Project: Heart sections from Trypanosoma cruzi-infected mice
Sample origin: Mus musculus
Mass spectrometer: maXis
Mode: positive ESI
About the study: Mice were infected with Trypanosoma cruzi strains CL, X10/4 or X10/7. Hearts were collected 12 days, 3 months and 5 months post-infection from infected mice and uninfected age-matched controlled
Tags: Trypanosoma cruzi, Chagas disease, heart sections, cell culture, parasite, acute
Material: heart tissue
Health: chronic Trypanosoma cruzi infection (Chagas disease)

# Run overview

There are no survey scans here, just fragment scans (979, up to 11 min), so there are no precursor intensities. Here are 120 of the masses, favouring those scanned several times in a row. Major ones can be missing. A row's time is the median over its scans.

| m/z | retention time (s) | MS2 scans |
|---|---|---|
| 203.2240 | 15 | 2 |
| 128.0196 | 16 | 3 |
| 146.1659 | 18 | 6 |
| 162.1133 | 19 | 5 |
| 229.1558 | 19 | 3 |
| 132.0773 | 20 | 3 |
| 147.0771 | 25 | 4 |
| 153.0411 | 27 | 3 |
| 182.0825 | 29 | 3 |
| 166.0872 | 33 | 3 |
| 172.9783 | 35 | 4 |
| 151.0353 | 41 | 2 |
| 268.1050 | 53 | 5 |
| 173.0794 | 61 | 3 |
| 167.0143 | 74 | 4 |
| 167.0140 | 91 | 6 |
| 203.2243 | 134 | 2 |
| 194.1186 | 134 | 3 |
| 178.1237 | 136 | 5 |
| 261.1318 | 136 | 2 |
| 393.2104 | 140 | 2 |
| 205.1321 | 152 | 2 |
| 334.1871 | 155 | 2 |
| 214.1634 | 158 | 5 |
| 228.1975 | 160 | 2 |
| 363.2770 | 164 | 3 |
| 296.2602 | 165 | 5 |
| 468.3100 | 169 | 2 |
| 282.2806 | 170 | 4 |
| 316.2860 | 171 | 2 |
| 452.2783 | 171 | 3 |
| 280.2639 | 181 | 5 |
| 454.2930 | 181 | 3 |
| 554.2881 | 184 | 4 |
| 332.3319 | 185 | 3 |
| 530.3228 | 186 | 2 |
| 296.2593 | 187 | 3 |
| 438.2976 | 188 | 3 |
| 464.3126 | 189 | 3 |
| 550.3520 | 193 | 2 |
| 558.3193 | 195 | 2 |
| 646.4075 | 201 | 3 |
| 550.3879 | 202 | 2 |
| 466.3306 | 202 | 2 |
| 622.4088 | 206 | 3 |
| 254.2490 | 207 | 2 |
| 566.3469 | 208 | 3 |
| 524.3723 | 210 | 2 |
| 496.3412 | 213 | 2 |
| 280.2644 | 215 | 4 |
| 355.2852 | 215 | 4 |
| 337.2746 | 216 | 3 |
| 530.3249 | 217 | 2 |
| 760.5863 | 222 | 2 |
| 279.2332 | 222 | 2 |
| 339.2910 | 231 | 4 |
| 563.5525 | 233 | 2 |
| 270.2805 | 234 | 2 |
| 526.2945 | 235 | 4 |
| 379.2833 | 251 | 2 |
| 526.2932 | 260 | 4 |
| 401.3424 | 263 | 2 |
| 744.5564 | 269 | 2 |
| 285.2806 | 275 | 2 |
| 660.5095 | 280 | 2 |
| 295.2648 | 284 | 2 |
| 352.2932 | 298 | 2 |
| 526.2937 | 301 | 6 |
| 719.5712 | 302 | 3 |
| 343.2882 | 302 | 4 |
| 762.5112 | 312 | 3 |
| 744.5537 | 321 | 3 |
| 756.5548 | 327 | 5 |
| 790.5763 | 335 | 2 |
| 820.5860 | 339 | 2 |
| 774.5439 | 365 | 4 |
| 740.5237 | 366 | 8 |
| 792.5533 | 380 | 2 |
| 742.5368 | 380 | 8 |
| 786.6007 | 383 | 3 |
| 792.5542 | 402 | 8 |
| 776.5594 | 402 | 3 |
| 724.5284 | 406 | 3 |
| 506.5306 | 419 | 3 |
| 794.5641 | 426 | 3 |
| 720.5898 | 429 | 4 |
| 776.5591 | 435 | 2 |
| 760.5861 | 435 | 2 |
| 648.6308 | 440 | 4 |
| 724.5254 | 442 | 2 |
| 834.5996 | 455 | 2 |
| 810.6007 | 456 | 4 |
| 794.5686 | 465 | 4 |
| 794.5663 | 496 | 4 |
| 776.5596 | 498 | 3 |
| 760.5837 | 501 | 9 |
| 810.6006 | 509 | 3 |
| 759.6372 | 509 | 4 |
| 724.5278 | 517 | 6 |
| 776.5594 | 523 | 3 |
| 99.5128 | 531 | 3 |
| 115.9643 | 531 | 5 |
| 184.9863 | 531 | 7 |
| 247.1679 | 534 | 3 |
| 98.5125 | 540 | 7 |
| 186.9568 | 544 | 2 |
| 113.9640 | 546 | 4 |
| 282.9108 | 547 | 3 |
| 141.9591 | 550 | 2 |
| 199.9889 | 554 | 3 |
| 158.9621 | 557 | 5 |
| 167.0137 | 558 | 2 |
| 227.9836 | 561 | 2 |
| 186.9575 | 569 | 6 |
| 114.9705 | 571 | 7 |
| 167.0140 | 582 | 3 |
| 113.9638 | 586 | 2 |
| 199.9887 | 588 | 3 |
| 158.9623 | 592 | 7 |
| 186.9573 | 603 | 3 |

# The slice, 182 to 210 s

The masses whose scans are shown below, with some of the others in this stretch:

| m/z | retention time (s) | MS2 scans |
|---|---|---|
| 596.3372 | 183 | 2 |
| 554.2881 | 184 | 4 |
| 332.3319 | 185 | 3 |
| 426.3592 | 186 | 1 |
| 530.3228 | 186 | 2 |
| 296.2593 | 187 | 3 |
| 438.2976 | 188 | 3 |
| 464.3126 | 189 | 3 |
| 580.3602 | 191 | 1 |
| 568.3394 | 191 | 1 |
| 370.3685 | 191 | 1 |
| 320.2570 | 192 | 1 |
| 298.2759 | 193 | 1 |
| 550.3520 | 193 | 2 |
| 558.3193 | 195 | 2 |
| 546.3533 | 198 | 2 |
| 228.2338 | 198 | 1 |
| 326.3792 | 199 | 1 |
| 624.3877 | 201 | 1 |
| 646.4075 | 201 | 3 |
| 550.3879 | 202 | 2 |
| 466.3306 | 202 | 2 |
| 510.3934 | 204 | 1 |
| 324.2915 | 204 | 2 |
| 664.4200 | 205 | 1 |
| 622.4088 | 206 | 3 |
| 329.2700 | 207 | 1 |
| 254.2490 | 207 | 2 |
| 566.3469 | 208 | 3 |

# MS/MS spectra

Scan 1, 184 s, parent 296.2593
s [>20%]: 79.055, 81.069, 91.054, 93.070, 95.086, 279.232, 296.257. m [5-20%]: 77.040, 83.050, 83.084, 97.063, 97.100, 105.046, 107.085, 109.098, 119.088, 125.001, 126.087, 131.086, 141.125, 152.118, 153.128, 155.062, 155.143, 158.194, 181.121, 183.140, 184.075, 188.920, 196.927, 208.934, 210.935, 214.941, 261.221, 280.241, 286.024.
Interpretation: Composition C18H34NO2+; not identified further. (p = 1.00).
Fragment ions: 77.040 C6H5+ | 79.055 C6H7+ | 81.069 C6H9+ | 83.050 C5H7O+ | 83.084 C6H11+ | 91.054 C7H7+ | 93.070 C7H9+ | 95.086 C7H11+ | 97.100 C7H13+ | 107.085 C8H11+ | 131.086 C10H11+ | 153.128 C10H17O+ | 155.143 C10H19O+ | 181.121 C11H17O2+ | 183.140 C11H19O2+ | 261.221 C18H29O+ | 279.232 C18H31O2+ | 296.257 C18H34NO2+ (precursor)

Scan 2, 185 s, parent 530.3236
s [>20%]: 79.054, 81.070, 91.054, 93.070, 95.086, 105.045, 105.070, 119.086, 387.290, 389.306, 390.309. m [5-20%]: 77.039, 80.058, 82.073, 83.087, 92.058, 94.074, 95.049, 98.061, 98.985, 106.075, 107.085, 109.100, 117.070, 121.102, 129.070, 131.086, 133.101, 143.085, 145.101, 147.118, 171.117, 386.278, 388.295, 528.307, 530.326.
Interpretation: Fragments are those of a lysophosphatidylethanolamine. Mass fits LPE 22:4, C27H48NO7P, as [M+H]+.
Fragment ions: 77.039 C6H5+ | 79.054 C6H7+ | 81.070 C6H9+ | 83.087 C6H11+ | 91.054 C7H7+ | 93.070 C7H9+ | 95.049 C6H7O+ | 95.086 C7H11+ | 98.061 C5H8NO+ | 98.985 H4O4P+ | 105.070 C8H9+ | 107.085 C8H11+ | 109.100 C8H13+ | 117.070 C9H9+ | 119.086 C9H11+ | 121.102 C9H13+ | 129.070 C10H9+ | 131.086 C10H11+ | 133.101 C10H13+ | 143.085 C11H11+ | 145.101 C11H13+ | 147.118 C11H15+ | 171.117 C13H15+ | 386.278 C21H41NO3P+ | 387.290 C25H39O3+ | 389.306 C25H41O3+ | 530.326 C27H49NO7P+ (precursor)

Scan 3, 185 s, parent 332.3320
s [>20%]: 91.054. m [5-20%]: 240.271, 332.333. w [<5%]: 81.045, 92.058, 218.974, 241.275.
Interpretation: Benzyl-dimethyl-tetradecylammonium, CCCCCCCCCCCCCC[N+](C)(C)Cc1ccccc1 or a close isomer (C23H42N, [M]+). (p = 0.97). Class: Benzene and substituted derivatives.
Fragment ions: 91.054 C7H7+ | 240.271 C16H34N+ | 332.333 C23H42N+ (precursor)

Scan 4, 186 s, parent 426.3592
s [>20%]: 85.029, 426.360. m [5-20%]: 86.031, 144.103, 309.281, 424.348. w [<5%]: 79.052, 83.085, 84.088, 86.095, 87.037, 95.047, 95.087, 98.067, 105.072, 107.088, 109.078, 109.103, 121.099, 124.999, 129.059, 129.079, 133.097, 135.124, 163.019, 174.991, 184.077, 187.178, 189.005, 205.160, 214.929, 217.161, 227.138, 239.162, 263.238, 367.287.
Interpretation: CAR 18:1, C25H47NO4, [M+H]+; acylcarnitine by its class-specific fragments.
Fragment ions: 85.029 C4H5O2+ | 144.103 C7H14NO2+ | 309.281 C20H37O2+ | 426.360 C25H48NO4+ (precursor)

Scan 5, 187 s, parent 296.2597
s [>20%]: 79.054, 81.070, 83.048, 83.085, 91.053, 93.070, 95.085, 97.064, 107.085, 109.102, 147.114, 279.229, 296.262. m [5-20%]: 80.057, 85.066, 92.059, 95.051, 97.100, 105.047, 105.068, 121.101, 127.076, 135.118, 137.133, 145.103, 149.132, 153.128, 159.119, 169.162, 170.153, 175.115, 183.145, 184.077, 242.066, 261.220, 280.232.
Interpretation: Composition C18H34NO2+; not identified further. (p = 0.99).
Fragment ions: 79.054 C6H7+ | 81.070 C6H9+ | 83.048 C5H7O+ | 83.085 C6H11+ | 85.066 C5H9O+ | 91.053 C7H7+ | 93.070 C7H9+ | 95.051 C6H7O+ | 95.085 C7H11+ | 97.064 C6H9O+ | 97.100 C7H13+ | 107.085 C8H11+ | 109.102 C8H13+ | 121.101 C9H13+ | 127.076 C7H11O2+ | 135.118 C10H15+ | 137.133 C10H17+ | 149.132 C11H17+ | 153.128 C10H17O+ | 170.153 C10H20NO+ | 261.220 C18H29O+ | 279.229 C18H31O2+ | 296.262 C18H34NO2+ (precursor)

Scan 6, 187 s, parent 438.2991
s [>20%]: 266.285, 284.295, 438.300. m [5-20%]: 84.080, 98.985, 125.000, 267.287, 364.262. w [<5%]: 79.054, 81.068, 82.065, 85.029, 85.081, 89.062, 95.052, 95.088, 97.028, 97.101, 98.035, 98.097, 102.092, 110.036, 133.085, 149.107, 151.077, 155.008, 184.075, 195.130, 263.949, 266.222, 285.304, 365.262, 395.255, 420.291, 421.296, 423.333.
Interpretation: C21H44NO6P, [M+H]+: LPE O-16:1 or an isomer (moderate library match). Compound class: ether lysophosphatidylethanolamine.
Fragment ions: 81.068 C6H9+ | 84.080 C5H10N+ | 97.101 C7H13+ | 98.097 C6H12N+ | 98.985 H4O4P+ | 266.285 C18H36N+ | 284.295 C18H38NO+ | 364.262 C18H39NO4P+ | 420.291 C21H43NO5P+ | 438.300 C21H45NO6P+ (precursor)

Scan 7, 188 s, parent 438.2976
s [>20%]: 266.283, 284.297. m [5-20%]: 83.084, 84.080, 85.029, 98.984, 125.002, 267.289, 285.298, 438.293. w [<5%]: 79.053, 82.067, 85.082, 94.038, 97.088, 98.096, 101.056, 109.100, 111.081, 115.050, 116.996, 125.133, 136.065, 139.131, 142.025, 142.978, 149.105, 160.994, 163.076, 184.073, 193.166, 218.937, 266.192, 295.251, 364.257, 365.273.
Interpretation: Tentative: LPE O-16:1 (C21H44NO6P, [M+H]+). Compound class: ether lysophosphatidylethanolamine.
Fragment ions: 83.084 C6H11+ | 84.080 C5H10N+ | 98.096 C6H12N+ | 98.984 H4O4P+ | 109.100 C8H13+ | 142.025 C2H9NO4P+ | 266.283 C18H36N+ | 284.297 C18H38NO+ | 438.293 C21H45NO6P+ (precursor)

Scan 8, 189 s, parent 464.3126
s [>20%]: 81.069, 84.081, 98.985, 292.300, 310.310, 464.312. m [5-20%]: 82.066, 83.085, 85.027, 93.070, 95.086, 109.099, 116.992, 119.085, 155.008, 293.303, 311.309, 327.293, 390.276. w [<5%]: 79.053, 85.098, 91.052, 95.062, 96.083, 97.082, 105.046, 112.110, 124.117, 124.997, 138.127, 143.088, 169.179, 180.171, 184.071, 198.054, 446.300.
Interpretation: Elutes with scan 4, and together they fit one molecule, C25H47NO4, as [M+H]+ there and [M+K]+ here. Going by this scan only: [M+H]+ of C23H46NO6P. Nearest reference: LPE O-18:2; the fit is partial. Class: ether lysophosphatidylethanolamine.
Fragment ions: 79.053 C6H7+ | 81.069 C6H9+ | 82.066 C5H8N+ | 83.085 C6H11+ | 84.081 C5H10N+ | 93.070 C7H9+ | 95.086 C7H11+ | 98.985 H4O4P+ | 138.127 C9H16N+ | 292.300 C20H38N+ | 310.310 C20H40NO+ | 390.276 C20H41NO4P+ | 446.300 C23H45NO5P+ | 464.312 C23H47NO6P+ (precursor)

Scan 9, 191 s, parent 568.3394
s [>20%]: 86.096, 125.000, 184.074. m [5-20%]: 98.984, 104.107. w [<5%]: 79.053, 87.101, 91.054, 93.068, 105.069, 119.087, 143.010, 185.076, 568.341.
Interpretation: Fragments are those of a lysophosphatidylcholine. Mass fits LPC 22:6, C30H50NO7P, as [M+H]+.
Fragment ions: 86.096 C5H12N+ | 98.984 H4O4P+ | 104.107 C5H14NO+ | 568.341 C30H51NO7P+ (precursor)

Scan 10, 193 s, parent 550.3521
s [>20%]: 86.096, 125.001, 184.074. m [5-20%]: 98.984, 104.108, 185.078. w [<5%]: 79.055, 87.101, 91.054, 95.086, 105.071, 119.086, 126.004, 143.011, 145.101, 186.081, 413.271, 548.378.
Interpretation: Composition C27H53NO8P+; not identified further. (p = 1.00). Class: Glycerophospholipids.
Fragment ions: 86.096 C5H12N+ | 98.984 H4O4P+ | 104.108 C5H14NO+

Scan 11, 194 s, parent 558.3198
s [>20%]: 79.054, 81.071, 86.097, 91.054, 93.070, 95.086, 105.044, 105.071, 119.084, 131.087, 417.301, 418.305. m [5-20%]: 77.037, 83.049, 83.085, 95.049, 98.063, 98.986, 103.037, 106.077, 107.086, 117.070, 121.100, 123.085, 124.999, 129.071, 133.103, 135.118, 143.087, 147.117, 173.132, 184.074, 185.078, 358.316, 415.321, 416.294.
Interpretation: Composition C28H49NO8P+; not identified further. (p = 0.99). Class: Glycerophospholipids.
Fragment ions: 77.037 C6H5+ | 79.054 C6H7+ | 81.071 C6H9+ | 83.049 C5H7O+ | 83.085 C6H11+ | 86.097 C5H12N+ | 91.054 C7H7+ | 93.070 C7H9+ | 95.049 C6H7O+ | 95.086 C7H11+ | 98.986 H4O4P+ | 105.071 C8H9+ | 107.086 C8H11+ | 117.070 C9H9+ | 119.084 C9H11+ | 121.100 C9H13+ | 129.071 C10H9+ | 131.087 C10H11+ | 133.103 C10H13+ | 135.118 C10H15+ | 143.087 C11H11+ | 147.117 C11H15+ | 173.132 C13H17+ | 415.321 C27H43O3+ | 416.294 C22H43NO4P+ | 417.301 C26H41O4+

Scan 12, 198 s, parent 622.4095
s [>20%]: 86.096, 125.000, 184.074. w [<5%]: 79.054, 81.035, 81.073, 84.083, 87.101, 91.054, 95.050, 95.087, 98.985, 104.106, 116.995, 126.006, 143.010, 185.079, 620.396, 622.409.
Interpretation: Likely formula C31H61NO9P ([M]+, ion C31H61NO9P+). (p = 0.95). Class: Glycerophospholipids.
Fragment ions: 86.096 C5H12N+ | 622.409 C31H61NO9P+ (precursor)

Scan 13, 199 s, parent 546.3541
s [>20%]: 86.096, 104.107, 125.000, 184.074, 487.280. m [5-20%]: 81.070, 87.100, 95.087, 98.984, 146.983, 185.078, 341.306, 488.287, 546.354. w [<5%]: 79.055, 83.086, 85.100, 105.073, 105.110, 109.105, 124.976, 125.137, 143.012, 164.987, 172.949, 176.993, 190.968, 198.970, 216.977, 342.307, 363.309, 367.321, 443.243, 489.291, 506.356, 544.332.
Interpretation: Composition C26H54NNaO7P+; not identified further. (p = 1.00). Class: Glycerophospholipids.
Fragment ions: 81.070 C6H9+ | 86.096 C5H12N+ | 95.087 C7H11+ | 104.107 C5H14NO+ | 341.306 C21H41O3+ | 487.280 C23H45NaO7P+ | 546.354 C26H54NNaO7P+ (precursor)

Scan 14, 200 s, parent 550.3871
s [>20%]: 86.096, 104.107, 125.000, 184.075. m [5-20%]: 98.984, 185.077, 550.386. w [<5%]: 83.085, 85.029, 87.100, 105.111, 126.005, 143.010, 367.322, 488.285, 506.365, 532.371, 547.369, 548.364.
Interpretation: [M+H]+ of LPC 20:1, C28H56NO7P (rule-based lipid annotation).
Fragment ions: 86.096 C5H12N+ | 98.984 H4O4P+ | 104.107 C5H14NO+ | 550.386 C28H57NO7P+ (precursor)

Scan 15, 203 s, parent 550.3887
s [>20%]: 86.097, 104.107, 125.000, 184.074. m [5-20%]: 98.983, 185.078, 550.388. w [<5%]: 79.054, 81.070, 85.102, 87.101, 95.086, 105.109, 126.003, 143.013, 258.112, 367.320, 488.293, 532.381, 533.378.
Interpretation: lysophosphatidylcholine; LPC 20:1; C28H56NO7P; [M+H]+.
Fragment ions: 86.097 C5H12N+ | 98.983 H4O4P+ | 104.107 C5H14NO+ | 550.388 C28H57NO7P+ (precursor)

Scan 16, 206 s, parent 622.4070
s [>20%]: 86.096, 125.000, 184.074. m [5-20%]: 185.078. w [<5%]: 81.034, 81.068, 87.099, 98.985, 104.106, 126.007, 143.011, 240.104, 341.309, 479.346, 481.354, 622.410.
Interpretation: Likely formula C31H61NO9P ([M]+, ion C31H61NO9P+). (p = 0.95). Class: Glycerophospholipids.
Fragment ions: 86.096 C5H12N+ | 622.410 C31H61NO9P+ (precursor)

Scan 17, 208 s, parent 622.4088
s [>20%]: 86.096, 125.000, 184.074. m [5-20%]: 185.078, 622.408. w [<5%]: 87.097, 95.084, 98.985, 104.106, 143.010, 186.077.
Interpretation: Likely formula C31H61NO9P ([M]+, ion C31H61NO9P+). (p = 0.96). Class: Glycerophospholipids.
Fragment ions: 86.096 C5H12N+ | 622.408 C31H61NO9P+ (precursor)

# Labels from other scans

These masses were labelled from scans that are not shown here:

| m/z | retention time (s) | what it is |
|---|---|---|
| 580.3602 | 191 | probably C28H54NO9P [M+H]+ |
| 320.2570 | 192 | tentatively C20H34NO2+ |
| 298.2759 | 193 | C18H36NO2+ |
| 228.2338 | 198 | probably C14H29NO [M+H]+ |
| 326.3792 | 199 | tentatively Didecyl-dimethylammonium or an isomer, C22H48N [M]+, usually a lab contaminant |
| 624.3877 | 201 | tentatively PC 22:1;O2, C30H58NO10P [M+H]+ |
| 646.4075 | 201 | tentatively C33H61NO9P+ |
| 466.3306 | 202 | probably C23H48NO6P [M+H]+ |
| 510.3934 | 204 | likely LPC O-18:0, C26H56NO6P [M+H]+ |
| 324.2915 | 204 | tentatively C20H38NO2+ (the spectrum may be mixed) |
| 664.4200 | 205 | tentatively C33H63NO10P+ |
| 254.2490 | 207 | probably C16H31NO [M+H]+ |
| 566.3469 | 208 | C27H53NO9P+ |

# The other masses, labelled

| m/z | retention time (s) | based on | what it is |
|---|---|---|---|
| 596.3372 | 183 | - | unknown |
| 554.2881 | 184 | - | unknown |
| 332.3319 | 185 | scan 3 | Benzyl-dimethyl-tetradecylammonium or an isomer, C23H42N [M]+, usually a lab contaminant |
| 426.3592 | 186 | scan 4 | CAR 18:1, C25H47NO4 [M+H]+ |
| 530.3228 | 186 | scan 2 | LPE 22:4, C27H48NO7P [M+H]+ |
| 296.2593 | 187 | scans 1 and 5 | C18H34NO2+ |
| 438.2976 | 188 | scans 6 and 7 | tentatively LPE O-16:1 or an isomer, C21H44NO6P [M+H]+ |
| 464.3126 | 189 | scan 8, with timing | tentatively LPE O-18:2 or an isomer, C23H46NO6P [M+H]+, though it may just be [M+K]+ of the molecule that gives 426.3592 (CAR 18:1) |
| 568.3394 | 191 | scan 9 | LPC 22:6, C30H50NO7P [M+H]+ |
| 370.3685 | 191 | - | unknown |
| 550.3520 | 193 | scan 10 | C27H53NO8P+ |
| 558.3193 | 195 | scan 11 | C28H49NO8P+ |
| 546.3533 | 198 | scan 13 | C26H54NNaO7P+ |
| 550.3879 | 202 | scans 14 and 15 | LPC 20:1, C28H56NO7P [M+H]+ |
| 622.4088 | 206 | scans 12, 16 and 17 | probably C31H61NO9P [M]+ |
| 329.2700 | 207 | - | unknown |